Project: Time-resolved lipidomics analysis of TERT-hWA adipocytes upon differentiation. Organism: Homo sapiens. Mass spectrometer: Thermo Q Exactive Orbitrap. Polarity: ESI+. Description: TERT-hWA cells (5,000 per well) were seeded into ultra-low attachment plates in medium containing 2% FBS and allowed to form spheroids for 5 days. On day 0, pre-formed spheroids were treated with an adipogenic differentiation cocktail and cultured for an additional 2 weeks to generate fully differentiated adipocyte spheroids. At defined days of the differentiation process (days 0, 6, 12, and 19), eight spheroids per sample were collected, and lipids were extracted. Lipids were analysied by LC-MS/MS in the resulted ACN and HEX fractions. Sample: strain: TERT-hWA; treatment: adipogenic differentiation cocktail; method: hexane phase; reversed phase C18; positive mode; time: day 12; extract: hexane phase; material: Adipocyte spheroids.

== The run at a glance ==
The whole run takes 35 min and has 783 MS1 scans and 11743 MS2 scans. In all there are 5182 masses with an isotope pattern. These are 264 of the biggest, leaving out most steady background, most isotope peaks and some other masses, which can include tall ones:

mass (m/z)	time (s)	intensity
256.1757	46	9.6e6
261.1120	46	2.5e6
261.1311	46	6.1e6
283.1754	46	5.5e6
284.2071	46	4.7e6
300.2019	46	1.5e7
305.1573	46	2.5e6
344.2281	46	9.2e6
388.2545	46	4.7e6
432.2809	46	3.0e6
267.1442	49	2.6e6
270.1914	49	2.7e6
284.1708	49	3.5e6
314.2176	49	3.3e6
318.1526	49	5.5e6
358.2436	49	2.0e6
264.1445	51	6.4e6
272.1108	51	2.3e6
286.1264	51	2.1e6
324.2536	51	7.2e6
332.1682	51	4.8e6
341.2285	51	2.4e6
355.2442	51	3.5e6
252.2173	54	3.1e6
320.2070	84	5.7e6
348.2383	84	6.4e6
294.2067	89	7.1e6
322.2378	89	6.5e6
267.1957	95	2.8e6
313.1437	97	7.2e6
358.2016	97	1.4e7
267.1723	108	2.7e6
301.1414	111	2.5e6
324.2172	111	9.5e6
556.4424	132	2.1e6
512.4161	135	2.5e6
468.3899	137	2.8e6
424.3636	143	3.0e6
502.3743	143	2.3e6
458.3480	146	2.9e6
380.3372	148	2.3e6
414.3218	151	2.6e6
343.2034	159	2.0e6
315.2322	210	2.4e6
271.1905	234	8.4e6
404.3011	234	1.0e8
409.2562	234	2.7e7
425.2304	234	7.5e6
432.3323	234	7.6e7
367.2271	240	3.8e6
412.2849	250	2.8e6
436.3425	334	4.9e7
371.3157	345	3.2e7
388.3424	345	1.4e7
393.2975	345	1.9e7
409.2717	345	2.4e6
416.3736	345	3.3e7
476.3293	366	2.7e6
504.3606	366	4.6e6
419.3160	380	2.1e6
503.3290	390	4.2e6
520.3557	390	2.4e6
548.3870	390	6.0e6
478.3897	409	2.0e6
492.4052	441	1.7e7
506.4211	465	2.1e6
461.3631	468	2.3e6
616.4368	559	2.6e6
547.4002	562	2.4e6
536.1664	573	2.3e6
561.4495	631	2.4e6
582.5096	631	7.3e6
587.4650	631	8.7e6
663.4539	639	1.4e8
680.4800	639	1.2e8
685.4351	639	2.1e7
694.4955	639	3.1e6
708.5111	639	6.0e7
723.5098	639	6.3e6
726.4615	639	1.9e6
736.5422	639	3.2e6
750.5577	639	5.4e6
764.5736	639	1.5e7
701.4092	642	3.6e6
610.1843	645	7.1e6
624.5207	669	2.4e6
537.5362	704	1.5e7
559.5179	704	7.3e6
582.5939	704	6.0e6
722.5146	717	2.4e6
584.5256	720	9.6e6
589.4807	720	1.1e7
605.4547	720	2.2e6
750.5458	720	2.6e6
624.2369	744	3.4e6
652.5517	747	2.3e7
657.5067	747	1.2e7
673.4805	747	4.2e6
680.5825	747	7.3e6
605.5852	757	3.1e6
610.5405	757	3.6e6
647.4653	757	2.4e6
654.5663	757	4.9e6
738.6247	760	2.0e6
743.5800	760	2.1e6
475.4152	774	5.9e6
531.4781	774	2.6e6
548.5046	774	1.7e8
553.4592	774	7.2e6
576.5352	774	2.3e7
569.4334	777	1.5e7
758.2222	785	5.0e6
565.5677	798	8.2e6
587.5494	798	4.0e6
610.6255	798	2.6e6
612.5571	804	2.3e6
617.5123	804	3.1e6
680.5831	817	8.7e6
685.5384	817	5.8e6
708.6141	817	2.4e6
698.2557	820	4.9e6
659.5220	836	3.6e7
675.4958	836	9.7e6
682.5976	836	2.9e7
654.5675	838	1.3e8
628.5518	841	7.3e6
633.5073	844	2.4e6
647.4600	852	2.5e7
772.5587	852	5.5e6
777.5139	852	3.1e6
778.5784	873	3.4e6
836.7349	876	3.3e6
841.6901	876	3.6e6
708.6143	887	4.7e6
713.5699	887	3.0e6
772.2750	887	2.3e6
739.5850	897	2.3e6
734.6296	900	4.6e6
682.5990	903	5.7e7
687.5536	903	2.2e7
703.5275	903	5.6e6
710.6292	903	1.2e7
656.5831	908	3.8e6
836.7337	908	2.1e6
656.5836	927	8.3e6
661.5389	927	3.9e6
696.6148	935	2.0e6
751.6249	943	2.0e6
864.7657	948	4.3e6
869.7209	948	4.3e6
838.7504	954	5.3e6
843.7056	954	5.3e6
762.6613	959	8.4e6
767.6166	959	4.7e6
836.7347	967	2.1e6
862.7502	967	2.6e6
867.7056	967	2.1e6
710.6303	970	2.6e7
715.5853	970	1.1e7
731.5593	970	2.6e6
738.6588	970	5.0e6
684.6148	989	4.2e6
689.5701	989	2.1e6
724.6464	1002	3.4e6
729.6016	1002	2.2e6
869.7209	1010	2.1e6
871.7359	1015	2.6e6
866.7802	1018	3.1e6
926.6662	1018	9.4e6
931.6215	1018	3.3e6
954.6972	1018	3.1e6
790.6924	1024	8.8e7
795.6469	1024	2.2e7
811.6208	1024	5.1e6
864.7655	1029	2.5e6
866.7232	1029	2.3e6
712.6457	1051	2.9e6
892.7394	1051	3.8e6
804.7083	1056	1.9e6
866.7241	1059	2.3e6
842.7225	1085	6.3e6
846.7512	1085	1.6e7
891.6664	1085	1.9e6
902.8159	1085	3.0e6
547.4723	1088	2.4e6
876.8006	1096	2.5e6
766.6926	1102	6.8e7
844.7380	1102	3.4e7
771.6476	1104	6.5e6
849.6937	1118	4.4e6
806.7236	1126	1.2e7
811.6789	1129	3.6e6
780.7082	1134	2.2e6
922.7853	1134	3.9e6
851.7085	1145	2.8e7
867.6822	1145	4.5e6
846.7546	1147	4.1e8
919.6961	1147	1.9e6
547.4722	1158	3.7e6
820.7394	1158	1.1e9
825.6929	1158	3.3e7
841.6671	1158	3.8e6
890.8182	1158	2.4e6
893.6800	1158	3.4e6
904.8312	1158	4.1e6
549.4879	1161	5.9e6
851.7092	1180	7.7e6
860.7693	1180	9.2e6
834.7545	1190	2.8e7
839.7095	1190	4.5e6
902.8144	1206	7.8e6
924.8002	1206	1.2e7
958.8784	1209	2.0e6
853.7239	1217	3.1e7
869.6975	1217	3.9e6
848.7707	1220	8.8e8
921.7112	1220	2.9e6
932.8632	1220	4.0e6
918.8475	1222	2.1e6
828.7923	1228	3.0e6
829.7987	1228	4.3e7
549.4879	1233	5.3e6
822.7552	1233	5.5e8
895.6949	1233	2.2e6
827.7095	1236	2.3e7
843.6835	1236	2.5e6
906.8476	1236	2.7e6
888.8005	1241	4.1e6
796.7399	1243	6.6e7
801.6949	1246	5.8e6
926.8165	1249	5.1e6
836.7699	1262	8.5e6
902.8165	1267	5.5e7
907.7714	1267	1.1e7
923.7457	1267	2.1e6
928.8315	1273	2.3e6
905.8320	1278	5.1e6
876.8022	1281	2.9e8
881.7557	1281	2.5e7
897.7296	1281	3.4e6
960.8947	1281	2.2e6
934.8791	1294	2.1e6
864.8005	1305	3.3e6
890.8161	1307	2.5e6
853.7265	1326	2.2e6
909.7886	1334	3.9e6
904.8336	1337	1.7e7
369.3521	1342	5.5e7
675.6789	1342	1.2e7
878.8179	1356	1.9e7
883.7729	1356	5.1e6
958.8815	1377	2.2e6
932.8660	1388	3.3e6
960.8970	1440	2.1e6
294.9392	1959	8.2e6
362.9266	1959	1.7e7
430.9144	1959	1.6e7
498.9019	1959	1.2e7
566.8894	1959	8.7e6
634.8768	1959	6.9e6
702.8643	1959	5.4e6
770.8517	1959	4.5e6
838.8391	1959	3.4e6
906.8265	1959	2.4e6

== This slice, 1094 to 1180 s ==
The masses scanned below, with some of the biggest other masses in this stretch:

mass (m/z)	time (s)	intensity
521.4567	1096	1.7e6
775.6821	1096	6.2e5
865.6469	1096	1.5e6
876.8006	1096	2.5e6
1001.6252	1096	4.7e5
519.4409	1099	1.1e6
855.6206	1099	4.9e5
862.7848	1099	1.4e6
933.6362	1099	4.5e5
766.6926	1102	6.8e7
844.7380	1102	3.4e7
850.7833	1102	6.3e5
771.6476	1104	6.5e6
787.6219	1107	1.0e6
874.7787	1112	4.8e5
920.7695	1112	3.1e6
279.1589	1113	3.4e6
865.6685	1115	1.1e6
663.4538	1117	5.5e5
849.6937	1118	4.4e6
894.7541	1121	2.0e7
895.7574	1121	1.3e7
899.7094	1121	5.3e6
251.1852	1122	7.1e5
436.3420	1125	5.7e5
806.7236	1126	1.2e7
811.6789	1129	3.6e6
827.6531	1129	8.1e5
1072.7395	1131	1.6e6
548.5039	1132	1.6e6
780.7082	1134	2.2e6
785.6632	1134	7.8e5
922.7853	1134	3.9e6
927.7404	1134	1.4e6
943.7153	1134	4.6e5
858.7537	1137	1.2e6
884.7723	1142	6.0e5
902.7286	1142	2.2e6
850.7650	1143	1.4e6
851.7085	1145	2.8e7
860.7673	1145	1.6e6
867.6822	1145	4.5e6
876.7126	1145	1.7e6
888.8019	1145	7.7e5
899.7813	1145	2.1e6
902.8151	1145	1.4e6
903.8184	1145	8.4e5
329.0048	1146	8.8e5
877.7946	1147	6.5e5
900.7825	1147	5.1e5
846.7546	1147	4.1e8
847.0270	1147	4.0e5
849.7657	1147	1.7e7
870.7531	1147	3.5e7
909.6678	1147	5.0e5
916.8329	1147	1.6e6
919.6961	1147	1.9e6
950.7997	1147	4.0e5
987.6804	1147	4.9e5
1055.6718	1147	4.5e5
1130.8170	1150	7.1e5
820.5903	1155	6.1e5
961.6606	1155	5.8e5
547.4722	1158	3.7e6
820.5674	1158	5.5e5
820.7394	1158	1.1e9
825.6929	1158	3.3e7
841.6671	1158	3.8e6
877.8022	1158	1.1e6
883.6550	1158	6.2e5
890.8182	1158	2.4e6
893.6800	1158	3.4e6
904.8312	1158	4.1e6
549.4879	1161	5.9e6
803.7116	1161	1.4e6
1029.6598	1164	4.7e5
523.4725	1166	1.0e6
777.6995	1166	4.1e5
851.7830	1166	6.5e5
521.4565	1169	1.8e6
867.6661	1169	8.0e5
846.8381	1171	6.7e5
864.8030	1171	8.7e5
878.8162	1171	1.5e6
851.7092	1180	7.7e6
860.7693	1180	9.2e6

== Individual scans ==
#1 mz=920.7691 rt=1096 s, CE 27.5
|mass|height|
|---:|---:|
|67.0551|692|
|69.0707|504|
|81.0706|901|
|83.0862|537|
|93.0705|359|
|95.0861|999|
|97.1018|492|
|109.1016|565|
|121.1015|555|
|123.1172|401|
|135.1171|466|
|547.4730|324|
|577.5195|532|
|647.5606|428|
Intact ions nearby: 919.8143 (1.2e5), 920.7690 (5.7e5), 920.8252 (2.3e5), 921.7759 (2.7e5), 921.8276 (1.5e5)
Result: Level 3: TG 56:8 | C59H98O6 | [M+NH4]+.
Peaks:
- 67.0551 C5H7+
- 69.0707 C5H9+
- 81.0706 C6H9+
- 83.0862 C6H11+
- 93.0705 C7H9+
- 95.0861 C7H11+
- 97.1018 C7H13+
- 109.1016 C8H13+
- 121.1015 C9H13+
- 123.1172 C9H15+
- 135.1171 C10H15+
- 547.4730 C35H63O4+
- 577.5195 C37H69O4+

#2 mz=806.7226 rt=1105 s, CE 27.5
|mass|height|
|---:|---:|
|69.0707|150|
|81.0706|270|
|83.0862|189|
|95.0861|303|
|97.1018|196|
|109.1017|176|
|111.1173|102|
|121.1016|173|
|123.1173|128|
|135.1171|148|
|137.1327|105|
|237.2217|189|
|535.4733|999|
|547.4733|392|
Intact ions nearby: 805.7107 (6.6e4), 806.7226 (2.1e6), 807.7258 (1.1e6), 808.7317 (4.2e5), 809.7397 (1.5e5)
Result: Level 3: TG 47:2 | C50H92O6 | [M+NH4]+.
Peaks:
- 69.0707 C5H9+
- 81.0706 C6H9+
- 83.0862 C6H11+
- 95.0861 C7H11+
- 97.1018 C7H13+
- 109.1017 C8H13+
- 111.1173 C8H15+
- 121.1016 C9H13+
- 123.1173 C9H15+
- 135.1171 C10H15+
- 137.1327 C10H17+
- 237.2217 C16H29O+
- 535.4733 C34H63O4+
- 547.4733 C35H63O4+

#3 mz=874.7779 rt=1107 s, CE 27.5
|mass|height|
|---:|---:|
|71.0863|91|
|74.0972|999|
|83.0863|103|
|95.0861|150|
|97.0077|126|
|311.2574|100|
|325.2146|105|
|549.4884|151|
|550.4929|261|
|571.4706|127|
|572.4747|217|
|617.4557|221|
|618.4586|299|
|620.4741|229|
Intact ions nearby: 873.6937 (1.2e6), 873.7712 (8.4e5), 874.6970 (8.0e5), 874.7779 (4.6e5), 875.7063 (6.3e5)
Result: Ion formula probably C55H102NO6+. What was isolated is the M+2 isotope of that ion. The spectrum may be mixed.

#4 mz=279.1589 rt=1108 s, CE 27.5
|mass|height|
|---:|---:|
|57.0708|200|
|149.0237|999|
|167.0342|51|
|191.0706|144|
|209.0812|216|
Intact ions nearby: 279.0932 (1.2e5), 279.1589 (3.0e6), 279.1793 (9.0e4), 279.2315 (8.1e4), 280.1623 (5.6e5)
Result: C16H23O4+; most likely C16H22O4 as [M+H]+. No structure assigned. (p = 0.96). Likely class: Benzene and substituted derivatives.
Ranked candidates for C16H22O4 [M+H]+:
- 2-O-pentan-2-yl 1-O-propyl benzene-1,2-dicarboxylate, CCCOC(=O)c1ccccc1C(=O)OC(C)CCC (6%)
- Dibutyl phthalate, CCCCOC(=O)c1ccccc1C(=O)OCCCC (4%)
- Diisobutyl phthalate, CC(C)COC(=O)c1ccccc1C(=O)OCC(C)C (3%)
- something else (87%)
Peaks:
- 57.0708 C4H9+
- 149.0237 C8H5O3+
- 167.0342 C8H7O4+
- 191.0706 C11H11O3+
- 209.0812 C11H13O4+

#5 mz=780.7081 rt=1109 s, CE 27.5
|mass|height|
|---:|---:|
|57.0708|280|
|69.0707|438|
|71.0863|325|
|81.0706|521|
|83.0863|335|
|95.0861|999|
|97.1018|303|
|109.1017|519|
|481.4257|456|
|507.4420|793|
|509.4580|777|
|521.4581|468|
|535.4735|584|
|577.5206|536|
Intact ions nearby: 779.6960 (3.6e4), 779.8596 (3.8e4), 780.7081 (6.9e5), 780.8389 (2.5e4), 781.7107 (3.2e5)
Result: Level 3: TG 45:1 | C48H90O6 | [M+NH4]+.
Peaks:
- 57.0708 C4H9+
- 69.0707 C5H9+
- 71.0863 C5H11+
- 81.0706 C6H9+
- 83.0863 C6H11+
- 95.0861 C7H11+
- 97.1018 C7H13+
- 109.1017 C8H13+
- 481.4257 C30H57O4+
- 507.4420 C32H59O4+
- 509.4580 C32H61O4+
- 521.4581 C33H61O4+
- 535.4735 C34H63O4+
- 577.5206 C37H69O4+

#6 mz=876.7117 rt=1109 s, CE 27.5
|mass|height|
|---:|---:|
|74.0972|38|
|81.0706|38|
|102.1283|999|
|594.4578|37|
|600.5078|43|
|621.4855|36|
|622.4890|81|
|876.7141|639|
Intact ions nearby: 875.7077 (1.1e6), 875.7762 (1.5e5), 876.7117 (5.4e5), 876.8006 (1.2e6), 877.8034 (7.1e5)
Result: Composition C55H96NaO6+; not identified further. What was isolated is the M+1 isotope of that ion. The spectrum may be mixed.

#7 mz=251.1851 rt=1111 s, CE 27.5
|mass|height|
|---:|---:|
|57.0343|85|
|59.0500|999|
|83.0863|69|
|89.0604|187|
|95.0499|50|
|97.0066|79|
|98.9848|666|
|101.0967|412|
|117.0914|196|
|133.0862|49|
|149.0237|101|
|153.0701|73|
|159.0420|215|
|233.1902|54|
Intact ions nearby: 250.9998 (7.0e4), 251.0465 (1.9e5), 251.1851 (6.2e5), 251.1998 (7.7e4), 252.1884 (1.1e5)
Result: C12H27O5+; most likely C12H26O5 as [M+H]+. No structure assigned. (p = 0.98). Likely class: Organooxygen compounds.
Ranked candidates for C12H26O5 [M+H]+:
- Tetrapropylene glycol, CC(O)COC(C)COC(C)COC(C)CO (31%)
- 1-[2-[2-(2-hydroxypropoxy)propoxy]propoxy]propan-2-ol, CC(O)COCC(C)OCC(C)OCC(C)O (6%)
- 3-[3-[3-(3-hydroxypropoxy)propoxy]propoxy]propan-1-ol, OCCCOCCCOCCCOCCCO (5%)
- CC(O)COC(C)COCC(C)OCC(C)O (3%)
- something else (55%)
Peaks:
- 57.0343 C3H5O+
- 59.0500 C3H7O+
- 83.0863 C6H11+
- 89.0604 C4H9O2+
- 95.0499 C6H7O+
- 101.0967 C6H13O+
- 117.0914 C6H13O2+
- 133.0862 C6H13O3+

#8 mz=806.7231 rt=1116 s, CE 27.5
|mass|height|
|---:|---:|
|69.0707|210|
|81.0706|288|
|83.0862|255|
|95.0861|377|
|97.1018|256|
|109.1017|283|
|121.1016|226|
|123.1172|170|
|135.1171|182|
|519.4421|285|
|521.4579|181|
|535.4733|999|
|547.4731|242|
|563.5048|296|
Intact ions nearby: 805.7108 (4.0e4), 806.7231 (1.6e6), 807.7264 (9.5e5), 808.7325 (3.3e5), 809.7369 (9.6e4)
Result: [M+NH4]+ of TG 47:2, C50H92O6 (rule-based lipid annotation). Sum composition; the individual chains are not resolved.
Peaks:
- 69.0707 C5H9+
- 81.0706 C6H9+
- 83.0862 C6H11+
- 95.0861 C7H11+
- 97.1018 C7H13+
- 109.1017 C8H13+
- 121.1016 C9H13+
- 123.1172 C9H15+
- 135.1171 C10H15+
- 519.4421 C33H59O4+
- 521.4579 C33H61O4+
- 535.4733 C34H63O4+
- 547.4731 C35H63O4+
- 563.5048 C36H67O4+

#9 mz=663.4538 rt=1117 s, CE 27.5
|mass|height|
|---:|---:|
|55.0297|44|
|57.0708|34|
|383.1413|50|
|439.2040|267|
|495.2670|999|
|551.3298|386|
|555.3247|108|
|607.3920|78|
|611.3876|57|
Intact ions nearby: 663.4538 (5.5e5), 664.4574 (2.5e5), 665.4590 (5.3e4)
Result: Putatively Tris(2,4-di-tert-butylphenyl)phosphate (C42H63O4P, [M+H]+): CC(C)(C)c1ccc(OP(=O)(Oc2ccc(C(C)(C)C)cc2C(C)(C)C)Oc2ccc(C(C)(C)C)cc2C(C)(C)C)c(C(C)(C)C)c1 Isomers are not excluded.
Peaks:
- 383.1413 C22H24O4P+
- 439.2040 C26H32O4P+
- 495.2670 C30H40O4P+
- 551.3298 C34H48O4P+
- 607.3920 C38H56O4P+

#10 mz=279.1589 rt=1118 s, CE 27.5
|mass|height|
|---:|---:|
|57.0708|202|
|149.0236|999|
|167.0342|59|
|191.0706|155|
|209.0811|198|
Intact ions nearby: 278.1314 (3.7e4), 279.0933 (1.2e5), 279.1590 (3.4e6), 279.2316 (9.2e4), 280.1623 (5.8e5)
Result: C16H23O4+; most likely C16H22O4 as [M+H]+. No structure assigned. (p = 0.96). Likely class: Benzene and substituted derivatives.
Ranked candidates for C16H22O4 [M+H]+:
- 2-O-pentan-2-yl 1-O-propyl benzene-1,2-dicarboxylate, CCCOC(=O)c1ccccc1C(=O)OC(C)CCC (6%)
- Dibutyl phthalate, CCCCOC(=O)c1ccccc1C(=O)OCCCC (4%)
- Diisobutyl phthalate, CC(C)COC(=O)c1ccccc1C(=O)OCC(C)C (3%)
- something else (87%)
Peaks:
- 57.0708 C4H9+
- 149.0236 C8H5O3+
- 167.0342 C8H7O4+
- 191.0706 C11H11O3+
- 209.0811 C11H13O4+

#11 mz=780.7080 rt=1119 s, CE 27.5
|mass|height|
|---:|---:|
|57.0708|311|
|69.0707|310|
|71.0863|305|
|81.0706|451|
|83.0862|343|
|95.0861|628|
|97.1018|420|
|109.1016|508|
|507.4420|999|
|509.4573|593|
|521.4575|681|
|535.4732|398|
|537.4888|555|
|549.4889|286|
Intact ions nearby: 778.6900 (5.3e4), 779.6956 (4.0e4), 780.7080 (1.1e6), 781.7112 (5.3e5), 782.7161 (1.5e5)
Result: Lipid: TG 45:1 (C48H90O6, [M+NH4]+).
Peaks:
- 57.0708 C4H9+
- 69.0707 C5H9+
- 71.0863 C5H11+
- 81.0706 C6H9+
- 83.0862 C6H11+
- 95.0861 C7H11+
- 97.1018 C7H13+
- 109.1016 C8H13+
- 507.4420 C32H59O4+
- 509.4573 C32H61O4+
- 521.4575 C33H61O4+
- 535.4732 C34H63O4+
- 537.4888 C34H65O4+
- 549.4889 C35H65O4+

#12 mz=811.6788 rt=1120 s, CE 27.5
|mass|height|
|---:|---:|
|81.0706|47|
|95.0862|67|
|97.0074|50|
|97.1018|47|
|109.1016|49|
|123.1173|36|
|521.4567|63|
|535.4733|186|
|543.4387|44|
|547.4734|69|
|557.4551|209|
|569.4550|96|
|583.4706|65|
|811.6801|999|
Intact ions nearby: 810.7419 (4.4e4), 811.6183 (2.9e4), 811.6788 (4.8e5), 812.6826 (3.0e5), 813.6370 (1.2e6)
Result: This mass peaks at the same time as that of scan 2, and together they fit one molecule, C50H92O6, as [M+NH4]+ there and [M+Na]+ here. So this ion is probably C50H92NaO6+.
Peaks:
- 81.0706 C6H9+
- 95.0862 C7H11+
- 97.1018 C7H13+
- 109.1016 C8H13+
- 123.1173 C9H15+
- 543.4387 C33H60NaO4+
- 557.4551 C34H62NaO4+
- 569.4550 C35H62NaO4+
- 583.4706 C36H64NaO4+
- 811.6801 precursor

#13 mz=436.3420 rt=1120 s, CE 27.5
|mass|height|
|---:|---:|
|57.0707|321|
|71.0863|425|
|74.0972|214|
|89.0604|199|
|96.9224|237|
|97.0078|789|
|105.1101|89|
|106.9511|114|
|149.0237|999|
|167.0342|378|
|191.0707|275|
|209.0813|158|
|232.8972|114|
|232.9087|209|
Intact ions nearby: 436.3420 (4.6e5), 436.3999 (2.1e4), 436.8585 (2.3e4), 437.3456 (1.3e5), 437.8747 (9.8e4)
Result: Composition C26H46NO4+; not identified further. (p = 1.00). Likely class: Benzene and substituted derivatives.
Peaks:
- 57.0707 C4H9+
- 71.0863 C5H11+
- 149.0237 C8H5O3+
- 167.0342 C8H7O4+
- 191.0707 C11H11O3+
- 209.0813 C11H13O4+

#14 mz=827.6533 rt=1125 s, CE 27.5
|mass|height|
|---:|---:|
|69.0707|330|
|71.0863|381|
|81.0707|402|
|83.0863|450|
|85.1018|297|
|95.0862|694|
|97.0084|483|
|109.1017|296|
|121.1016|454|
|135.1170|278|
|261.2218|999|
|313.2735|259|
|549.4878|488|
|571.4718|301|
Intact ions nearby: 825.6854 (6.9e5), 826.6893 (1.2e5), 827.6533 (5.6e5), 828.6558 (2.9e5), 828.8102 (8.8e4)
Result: This mass peaks at the same time as that of scan 2, and together they fit one molecule, C50H92O6, as [M+NH4]+ there and [M+K]+ here. That would make the ion C50H92KO6+.
Peaks:
- 69.0707 C5H9+
- 71.0863 C5H11+
- 81.0707 C6H9+
- 83.0863 C6H11+
- 85.1018 C6H13+
- 95.0862 C7H11+
- 109.1017 C8H13+
- 121.1016 C9H13+
- 135.1170 C10H15+
- 261.2218 C18H29O+
- 549.4878 C35H65O4+

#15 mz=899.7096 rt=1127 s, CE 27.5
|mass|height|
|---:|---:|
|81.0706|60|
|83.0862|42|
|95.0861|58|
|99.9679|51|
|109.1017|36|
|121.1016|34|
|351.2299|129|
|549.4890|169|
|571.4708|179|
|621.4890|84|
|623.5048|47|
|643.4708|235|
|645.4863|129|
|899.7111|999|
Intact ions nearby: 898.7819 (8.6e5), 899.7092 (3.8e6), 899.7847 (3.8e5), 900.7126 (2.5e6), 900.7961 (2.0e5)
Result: C57H96NaO6+; most likely C57H96O6 as [M+Na]+. No structure assigned. (p = 0.96). Likely class: Glycerolipids.
Peaks:
- 81.0706 C6H9+
- 83.0862 C6H11+
- 95.0861 C7H11+
- 109.1017 C8H13+
- 121.1016 C9H13+
- 351.2299 C22H32NaO2+
- 571.4708 C35H64NaO4+
- 643.4708 C41H64NaO4+
- 645.4863 C41H66NaO4+
- 899.7111 precursor

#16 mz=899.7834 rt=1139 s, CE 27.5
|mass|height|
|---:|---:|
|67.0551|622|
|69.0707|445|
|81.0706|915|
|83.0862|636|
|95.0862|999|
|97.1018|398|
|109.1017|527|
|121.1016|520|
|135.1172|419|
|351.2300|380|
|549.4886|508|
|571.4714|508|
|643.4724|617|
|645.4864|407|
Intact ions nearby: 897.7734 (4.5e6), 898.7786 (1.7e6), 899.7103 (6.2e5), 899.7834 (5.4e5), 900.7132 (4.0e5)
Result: Composition C56H103N2O6+; not identified further. Another ion of the same compound would help confirm this. (p = 0.94).
Peaks:
- 67.0551 C5H7+
- 69.0707 C5H9+
- 81.0706 C6H9+
- 83.0862 C6H11+
- 95.0862 C7H11+
- 97.1018 C7H13+
- 109.1017 C8H13+
- 121.1016 C9H13+
- 135.1172 C10H15+
- 351.2300 C19H31N2O4+
- 571.4714 C32H63N2O6+
- 645.4864 C38H65N2O6+

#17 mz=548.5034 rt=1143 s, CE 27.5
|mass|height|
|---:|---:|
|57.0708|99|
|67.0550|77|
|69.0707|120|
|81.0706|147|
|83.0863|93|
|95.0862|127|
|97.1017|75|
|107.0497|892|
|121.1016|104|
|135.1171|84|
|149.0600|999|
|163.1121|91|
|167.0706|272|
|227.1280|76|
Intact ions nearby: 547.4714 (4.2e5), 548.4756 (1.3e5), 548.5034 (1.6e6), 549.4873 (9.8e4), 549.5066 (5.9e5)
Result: [M+NH4]+ of C35H62O3; probably Irganox 1076, CCCCCCCCCCCCCCCCCCOC(=O)CCc1cc(C(C)(C)C)c(O)c(C(C)(C)C)c1 or a near isomer. (p = 0.79). Likely class: Fatty Acyls.
Peaks:
- 57.0708 C4H9+
- 67.0550 C5H7+
- 69.0707 C5H9+
- 81.0706 C6H9+
- 83.0863 C6H11+
- 95.0862 C7H11+
- 97.1017 C7H13+
- 107.0497 C7H7O+
- 121.1016 C9H13+
- 135.1171 C10H15+
- 149.0600 C9H9O2+
- 163.1121 C11H15O+
- 167.0706 C9H11O3+

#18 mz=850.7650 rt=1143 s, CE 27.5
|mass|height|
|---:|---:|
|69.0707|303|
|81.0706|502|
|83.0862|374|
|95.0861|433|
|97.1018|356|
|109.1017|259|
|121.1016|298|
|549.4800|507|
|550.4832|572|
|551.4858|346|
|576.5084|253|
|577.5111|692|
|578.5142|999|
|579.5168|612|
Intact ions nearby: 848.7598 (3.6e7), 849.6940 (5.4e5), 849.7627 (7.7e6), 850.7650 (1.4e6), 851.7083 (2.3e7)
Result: Small ions: 121.1016 C9H13+, 109.1017 C8H13+, 97.1018 C7H13+, 95.0861 C7H11+, 83.0862 C6H11+, 81.0706 C6H9+, 69.0707 C5H9+. Formula: undetermined. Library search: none.

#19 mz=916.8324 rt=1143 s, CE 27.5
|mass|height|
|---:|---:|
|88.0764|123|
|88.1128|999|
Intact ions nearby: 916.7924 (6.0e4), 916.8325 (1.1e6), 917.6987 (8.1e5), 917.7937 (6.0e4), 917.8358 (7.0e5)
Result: Ion formula probably C58H110NO6+. (p = 0.64)

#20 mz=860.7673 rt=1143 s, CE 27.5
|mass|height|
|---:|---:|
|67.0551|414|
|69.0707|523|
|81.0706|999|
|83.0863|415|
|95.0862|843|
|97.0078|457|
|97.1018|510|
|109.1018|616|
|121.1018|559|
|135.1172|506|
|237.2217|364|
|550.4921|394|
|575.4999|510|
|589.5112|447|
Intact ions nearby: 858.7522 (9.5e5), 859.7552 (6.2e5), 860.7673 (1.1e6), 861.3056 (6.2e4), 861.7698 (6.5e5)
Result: Ion formula probably C54H102NO6+. (p = 0.75). Likely class: Glycerolipids. A better scan would help confirm this.
Peaks:
- 67.0551 C5H7+
- 69.0707 C5H9+
- 81.0706 C6H9+
- 83.0863 C6H11+
- 95.0862 C7H11+
- 97.1018 C7H13+
- 109.1018 C8H13+
- 121.1018 C9H13+
- 135.1172 C10H15+
- 237.2217 C16H29O+
- 589.5112 C37H67NO4+•

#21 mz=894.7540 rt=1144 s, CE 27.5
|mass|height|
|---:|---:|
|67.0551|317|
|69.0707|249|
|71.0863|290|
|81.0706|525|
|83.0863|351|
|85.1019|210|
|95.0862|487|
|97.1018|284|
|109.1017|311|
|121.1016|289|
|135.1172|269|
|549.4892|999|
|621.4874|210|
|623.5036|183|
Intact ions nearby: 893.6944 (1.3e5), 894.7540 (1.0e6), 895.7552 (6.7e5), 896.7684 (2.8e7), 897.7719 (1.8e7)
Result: This mass peaks at the same time as that of scan 15, and together they fit one molecule, C57H96O6, as [M+Na]+ there and [M+NH4]+ here. [M+NH4]+ of TG 54:7, C57H96O6 (rule-based lipid annotation). Sum composition; the individual chains are not resolved.
Peaks:
- 67.0551 C5H7+
- 69.0707 C5H9+
- 71.0863 C5H11+
- 81.0706 C6H9+
- 83.0863 C6H11+
- 85.1019 C6H13+
- 95.0862 C7H11+
- 97.1018 C7H13+
- 109.1017 C8H13+
- 121.1016 C9H13+
- 135.1172 C10H15+
- 549.4892 C35H65O4+
- 623.5036 C41H67O4+

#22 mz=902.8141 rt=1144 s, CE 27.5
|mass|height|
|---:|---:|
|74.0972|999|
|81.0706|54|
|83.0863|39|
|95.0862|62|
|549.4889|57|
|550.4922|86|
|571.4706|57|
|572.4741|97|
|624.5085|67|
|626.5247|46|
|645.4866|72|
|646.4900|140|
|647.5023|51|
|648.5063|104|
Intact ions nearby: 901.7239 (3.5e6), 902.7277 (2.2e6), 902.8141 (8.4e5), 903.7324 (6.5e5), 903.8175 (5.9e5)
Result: Ion formula probably C57H108NO6+. (p = 0.78) The spectrum may be mixed.
Peaks:
- 81.0706 C6H9+
- 95.0862 C7H11+
- 549.4889 C35H65O4+

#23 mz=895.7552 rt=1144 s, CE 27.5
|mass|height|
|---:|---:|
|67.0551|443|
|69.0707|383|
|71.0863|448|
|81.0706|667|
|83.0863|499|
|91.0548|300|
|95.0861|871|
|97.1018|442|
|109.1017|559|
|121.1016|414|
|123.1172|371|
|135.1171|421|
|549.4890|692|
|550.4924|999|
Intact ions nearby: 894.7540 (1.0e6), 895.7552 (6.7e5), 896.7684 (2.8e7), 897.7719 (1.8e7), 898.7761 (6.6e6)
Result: Composition C57H100NO6+; not identified further. (p = 0.96) Likely class: Glycerolipids. What was isolated is the M+1 isotope of that ion.

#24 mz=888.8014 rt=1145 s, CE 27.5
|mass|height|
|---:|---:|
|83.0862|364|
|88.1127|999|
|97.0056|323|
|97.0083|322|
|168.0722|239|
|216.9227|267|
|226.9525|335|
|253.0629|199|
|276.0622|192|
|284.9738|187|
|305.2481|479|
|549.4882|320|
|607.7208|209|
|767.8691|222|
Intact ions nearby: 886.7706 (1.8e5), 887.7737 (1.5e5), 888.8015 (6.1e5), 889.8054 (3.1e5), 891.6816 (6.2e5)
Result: Ion formula probably C56H106NO6+.

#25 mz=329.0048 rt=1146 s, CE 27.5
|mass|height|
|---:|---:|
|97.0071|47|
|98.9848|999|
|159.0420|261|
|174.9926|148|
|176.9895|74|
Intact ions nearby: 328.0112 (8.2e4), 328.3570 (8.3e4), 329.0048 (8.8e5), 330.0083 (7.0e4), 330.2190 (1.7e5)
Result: Ion formula probably C9H19Cl3O4P+. What was isolated is the M+2 isotope of that ion.

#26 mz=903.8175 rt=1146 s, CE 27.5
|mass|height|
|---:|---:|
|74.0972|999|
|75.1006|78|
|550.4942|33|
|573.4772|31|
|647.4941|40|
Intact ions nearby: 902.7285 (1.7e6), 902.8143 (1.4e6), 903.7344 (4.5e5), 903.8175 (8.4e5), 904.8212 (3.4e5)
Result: Ion formula probably C57H108NO6+. What was isolated is the M+1 isotope of that ion. (p = 0.75)

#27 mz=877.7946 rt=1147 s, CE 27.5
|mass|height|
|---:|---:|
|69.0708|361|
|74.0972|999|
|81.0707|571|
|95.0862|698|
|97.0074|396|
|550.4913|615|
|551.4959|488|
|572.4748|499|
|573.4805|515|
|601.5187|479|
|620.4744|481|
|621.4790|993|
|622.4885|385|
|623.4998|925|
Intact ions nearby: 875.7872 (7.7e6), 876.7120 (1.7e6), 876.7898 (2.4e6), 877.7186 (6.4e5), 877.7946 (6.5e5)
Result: Ion formula probably C54H105N2O6+. Another ion of the same compound would help confirm this. (p = 0.73).
Peaks:
- 69.0708 C5H9+
- 74.0972 C4H12N+
- 81.0707 C6H9+
- 95.0862 C7H11+
- 601.5187 C34H69N2O6+
- 623.4998 C36H67N2O6+

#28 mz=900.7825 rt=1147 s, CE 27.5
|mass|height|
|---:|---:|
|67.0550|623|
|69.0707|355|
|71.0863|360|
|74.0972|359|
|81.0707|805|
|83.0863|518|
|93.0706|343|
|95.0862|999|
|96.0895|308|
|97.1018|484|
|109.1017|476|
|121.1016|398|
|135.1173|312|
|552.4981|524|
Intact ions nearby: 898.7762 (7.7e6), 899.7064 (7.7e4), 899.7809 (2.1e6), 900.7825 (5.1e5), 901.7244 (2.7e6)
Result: Small ions: 135.1173 C10H15+, 121.1016 C9H13+, 109.1017 C8H13+, 97.1018 C7H13+, 95.0862 C7H11+, 93.0706 C7H9+, 83.0863 C6H11+, 81.0707 C6H9+, 74.0972 C4H12N+, 71.0863 C5H11+, 69.0707 C5H9+, 67.0550 C5H7+. Formula: undetermined. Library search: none.

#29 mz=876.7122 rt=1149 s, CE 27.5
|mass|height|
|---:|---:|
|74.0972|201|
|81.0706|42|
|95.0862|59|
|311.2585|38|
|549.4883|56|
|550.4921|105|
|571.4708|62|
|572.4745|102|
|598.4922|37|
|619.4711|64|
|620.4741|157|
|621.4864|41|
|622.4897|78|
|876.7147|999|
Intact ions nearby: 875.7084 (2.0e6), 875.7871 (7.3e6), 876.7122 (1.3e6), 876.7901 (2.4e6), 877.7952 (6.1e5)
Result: Ion formula probably C55H96NaO6+. What was isolated is the M+1 isotope of that ion. The spectrum may be mixed.

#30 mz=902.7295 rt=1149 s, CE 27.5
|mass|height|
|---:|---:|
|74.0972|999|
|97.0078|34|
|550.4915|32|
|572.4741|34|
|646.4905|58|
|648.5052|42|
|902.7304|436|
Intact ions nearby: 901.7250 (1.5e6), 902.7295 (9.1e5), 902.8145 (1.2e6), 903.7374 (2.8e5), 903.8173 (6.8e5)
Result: Ion formula probably C57H98NaO6+. What was isolated is the M+1 isotope of that ion. The spectrum may be mixed.

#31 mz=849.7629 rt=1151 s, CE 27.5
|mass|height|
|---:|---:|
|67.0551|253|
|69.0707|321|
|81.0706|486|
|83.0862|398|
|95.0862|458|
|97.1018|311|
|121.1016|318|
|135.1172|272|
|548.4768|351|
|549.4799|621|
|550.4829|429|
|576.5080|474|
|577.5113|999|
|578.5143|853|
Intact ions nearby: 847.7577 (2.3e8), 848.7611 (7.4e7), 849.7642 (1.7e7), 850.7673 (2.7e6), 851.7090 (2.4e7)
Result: Composition C52H101N2O6+; not identified further. Another ion of the same compound would help confirm this. (p = 0.91).
Peaks:
- 67.0551 C5H7+
- 69.0707 C5H9+
- 81.0706 C6H9+
- 83.0862 C6H11+
- 95.0862 C7H11+
- 97.1018 C7H13+
- 121.1016 C9H13+
- 135.1172 C10H15+
- 549.4799 C34H63NO4+•
- 550.4829 C34H64NO4+
- 577.5113 C36H67NO4+•
- 578.5143 C36H68NO4+

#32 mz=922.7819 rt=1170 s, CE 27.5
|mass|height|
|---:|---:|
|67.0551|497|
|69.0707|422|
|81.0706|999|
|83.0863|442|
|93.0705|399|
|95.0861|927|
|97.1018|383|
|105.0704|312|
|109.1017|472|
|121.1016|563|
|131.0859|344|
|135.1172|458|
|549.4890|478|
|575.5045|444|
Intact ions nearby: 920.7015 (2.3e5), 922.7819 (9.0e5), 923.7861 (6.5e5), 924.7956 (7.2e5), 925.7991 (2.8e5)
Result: Ion formula probably C59H104NO6+.
Peaks:
- 67.0551 C5H7+
- 69.0707 C5H9+
- 81.0706 C6H9+
- 83.0863 C6H11+
- 93.0705 C7H9+
- 95.0861 C7H11+
- 97.1018 C7H13+
- 105.0704 C8H9+
- 109.1017 C8H13+
- 121.1016 C9H13+
- 131.0859 C10H11+
- 135.1172 C10H15+
- 549.4890 C35H65O4+
- 575.5045 C37H67O4+

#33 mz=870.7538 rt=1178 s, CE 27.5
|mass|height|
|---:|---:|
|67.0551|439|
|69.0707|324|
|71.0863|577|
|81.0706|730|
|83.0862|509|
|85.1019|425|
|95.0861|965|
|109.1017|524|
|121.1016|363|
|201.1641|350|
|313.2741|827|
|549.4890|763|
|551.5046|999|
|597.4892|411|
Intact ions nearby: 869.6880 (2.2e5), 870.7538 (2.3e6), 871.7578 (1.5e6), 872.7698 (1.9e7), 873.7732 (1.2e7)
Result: triacylglycerol; TG 52:5; C55H96O6; [M+NH4]+.
Peaks:
- 67.0551 C5H7+
- 69.0707 C5H9+
- 71.0863 C5H11+
- 81.0706 C6H9+
- 83.0862 C6H11+
- 85.1019 C6H13+
- 95.0861 C7H11+
- 109.1017 C8H13+
- 121.1016 C9H13+
- 201.1641 C15H21+
- 313.2741 C19H37O3+
- 549.4890 C35H65O4+
- 551.5046 C35H67O4+
- 597.4892 C39H65O4+

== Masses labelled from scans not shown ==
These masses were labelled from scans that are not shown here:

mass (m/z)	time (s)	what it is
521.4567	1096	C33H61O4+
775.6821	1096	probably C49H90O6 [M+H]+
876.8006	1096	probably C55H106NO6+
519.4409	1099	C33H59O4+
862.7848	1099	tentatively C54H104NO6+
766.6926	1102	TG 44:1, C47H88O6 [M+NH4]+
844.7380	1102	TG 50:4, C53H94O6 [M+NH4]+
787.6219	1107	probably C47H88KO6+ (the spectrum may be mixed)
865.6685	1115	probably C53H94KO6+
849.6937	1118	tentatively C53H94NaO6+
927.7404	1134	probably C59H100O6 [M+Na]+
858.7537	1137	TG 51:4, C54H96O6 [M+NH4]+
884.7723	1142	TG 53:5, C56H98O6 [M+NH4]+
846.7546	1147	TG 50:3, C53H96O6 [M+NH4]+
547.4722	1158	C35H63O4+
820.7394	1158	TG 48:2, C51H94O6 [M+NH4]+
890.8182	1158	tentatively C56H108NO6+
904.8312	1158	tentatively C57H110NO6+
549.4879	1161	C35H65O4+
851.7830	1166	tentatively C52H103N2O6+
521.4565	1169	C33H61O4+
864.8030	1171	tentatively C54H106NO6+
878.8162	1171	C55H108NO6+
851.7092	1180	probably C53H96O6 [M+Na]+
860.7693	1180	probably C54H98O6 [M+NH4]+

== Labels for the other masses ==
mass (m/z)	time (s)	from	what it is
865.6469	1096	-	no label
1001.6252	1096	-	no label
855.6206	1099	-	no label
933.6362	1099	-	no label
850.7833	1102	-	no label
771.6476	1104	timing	probably [M+Na]+ of the molecule that gives 766.6926 (TG 44:1)
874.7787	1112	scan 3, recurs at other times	perhaps an isotope peak of C55H102NO6+ (perhaps background, or a peak's tail)
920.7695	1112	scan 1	TG 56:8, C59H98O6 [M+NH4]+
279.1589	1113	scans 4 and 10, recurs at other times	probably C16H22O4 [M+H]+ (perhaps background, or a peak's tail)
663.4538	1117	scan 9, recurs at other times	putatively Tris(2,4-di-tert-butylphenyl)phosphate, C42H63O4P [M+H]+, usually a lab contaminant (perhaps background, or a peak's tail)
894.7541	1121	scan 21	TG 54:7, C57H96O6 [M+NH4]+
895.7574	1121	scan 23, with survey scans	probably an isotope peak of 894.7541
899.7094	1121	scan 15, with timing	probably [M+Na]+ of the molecule that gives 894.7541 (TG 54:7)
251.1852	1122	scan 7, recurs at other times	probably C12H26O5 [M+H]+ (perhaps background, or a peak's tail)
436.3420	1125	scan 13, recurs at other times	C26H46NO4+ (perhaps background, or a peak's tail)
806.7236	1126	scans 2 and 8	TG 47:2, C50H92O6 [M+NH4]+
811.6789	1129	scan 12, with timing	probably [M+Na]+ of the molecule that gives 806.7236 (TG 47:2)
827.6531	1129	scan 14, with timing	probably [M+K]+ of the molecule that gives 806.7236 (TG 47:2)
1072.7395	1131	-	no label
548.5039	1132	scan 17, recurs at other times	likely Irganox 1076 or an isomer, C35H62O3 [M+NH4]+, usually a lab contaminant (perhaps background, or a peak's tail)
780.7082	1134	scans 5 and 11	TG 45:1, C48H90O6 [M+NH4]+
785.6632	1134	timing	probably [M+Na]+ of the molecule that gives 780.7082 (TG 45:1)
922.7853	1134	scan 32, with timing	probably [M+NH4]+ of the molecule that gives 927.7404 (C59H100O6)
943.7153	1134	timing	probably [M+K]+ of the molecule that gives 927.7404 (C59H100O6)
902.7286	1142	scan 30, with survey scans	probably an isotope peak of 901.7247
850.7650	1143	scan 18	no label
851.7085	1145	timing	probably [M+Na]+ of the molecule that gives 846.7546 (TG 50:3)
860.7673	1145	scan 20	tentatively C54H102NO6+
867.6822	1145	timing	probably [M+K]+ of the molecule that gives 846.7546 (TG 50:3)
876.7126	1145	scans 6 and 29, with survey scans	probably an isotope peak of 875.7092
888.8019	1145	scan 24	tentatively C56H106NO6+
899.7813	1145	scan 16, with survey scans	probably an isotope peak of 896.7689, and not the ion that its scan alone suggests
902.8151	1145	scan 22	tentatively C57H108NO6+ (the spectrum may be mixed)
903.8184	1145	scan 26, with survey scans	probably an isotope peak of 902.8151
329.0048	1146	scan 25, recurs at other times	perhaps an isotope peak of C9H19Cl3O4P+ (perhaps background, or a peak's tail)
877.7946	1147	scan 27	tentatively C54H105N2O6+
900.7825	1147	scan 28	no label
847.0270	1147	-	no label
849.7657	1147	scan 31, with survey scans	probably an isotope peak of 846.7546, and not the ion that its scan alone suggests
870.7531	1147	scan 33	TG 52:5, C55H96O6 [M+NH4]+
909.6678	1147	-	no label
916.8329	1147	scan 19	tentatively C58H110NO6+
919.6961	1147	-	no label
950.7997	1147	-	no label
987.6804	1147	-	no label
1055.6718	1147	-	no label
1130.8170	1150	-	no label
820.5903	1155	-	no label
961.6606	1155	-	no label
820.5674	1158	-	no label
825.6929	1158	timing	probably [M+Na]+ of the molecule that gives 820.7394 (TG 48:2)
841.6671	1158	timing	probably [M+K]+ of the molecule that gives 820.7394 (TG 48:2)
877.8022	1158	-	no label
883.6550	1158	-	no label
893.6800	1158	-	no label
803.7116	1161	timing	probably [M+H]+ of the molecule that gives 820.7394 (TG 48:2)
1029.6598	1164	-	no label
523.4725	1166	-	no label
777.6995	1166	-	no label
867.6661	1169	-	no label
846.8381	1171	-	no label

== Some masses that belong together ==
- At 1102 s, 2 masses probably come from one molecule, TG 44:1 (C47H88O6): 766.6926 [M+NH4]+ and 771.6476 [M+Na]+.
- At 1121 s, 2 masses probably come from one molecule, TG 54:7 (C57H96O6): 894.7541 [M+NH4]+ and 899.7094 [M+Na]+.
- At 1126 s, 3 masses probably come from one molecule, TG 47:2 (C50H92O6): 806.7236 [M+NH4]+, 811.6789 [M+Na]+ and 827.6531 [M+K]+.
- At 1134 s, 2 masses probably come from one molecule, TG 45:1 (C48H90O6): 780.7082 [M+NH4]+ and 785.6632 [M+Na]+.
- At 1134 s, 3 masses probably come from one molecule, C59H100O6: 927.7404 [M+Na]+, 922.7853 [M+NH4]+ and 943.7153 [M+K]+.
- At 1147 s, 3 masses probably come from one molecule, TG 50:3 (C53H96O6): 846.7546 [M+NH4]+, 851.7085 [M+Na]+ and 867.6822 [M+K]+.
- At 1158 s, 4 masses probably come from one molecule, TG 48:2 (C51H94O6): 820.7394 [M+NH4]+, 803.7116 [M+H]+, 825.6929 [M+Na]+ and 841.6671 [M+K]+.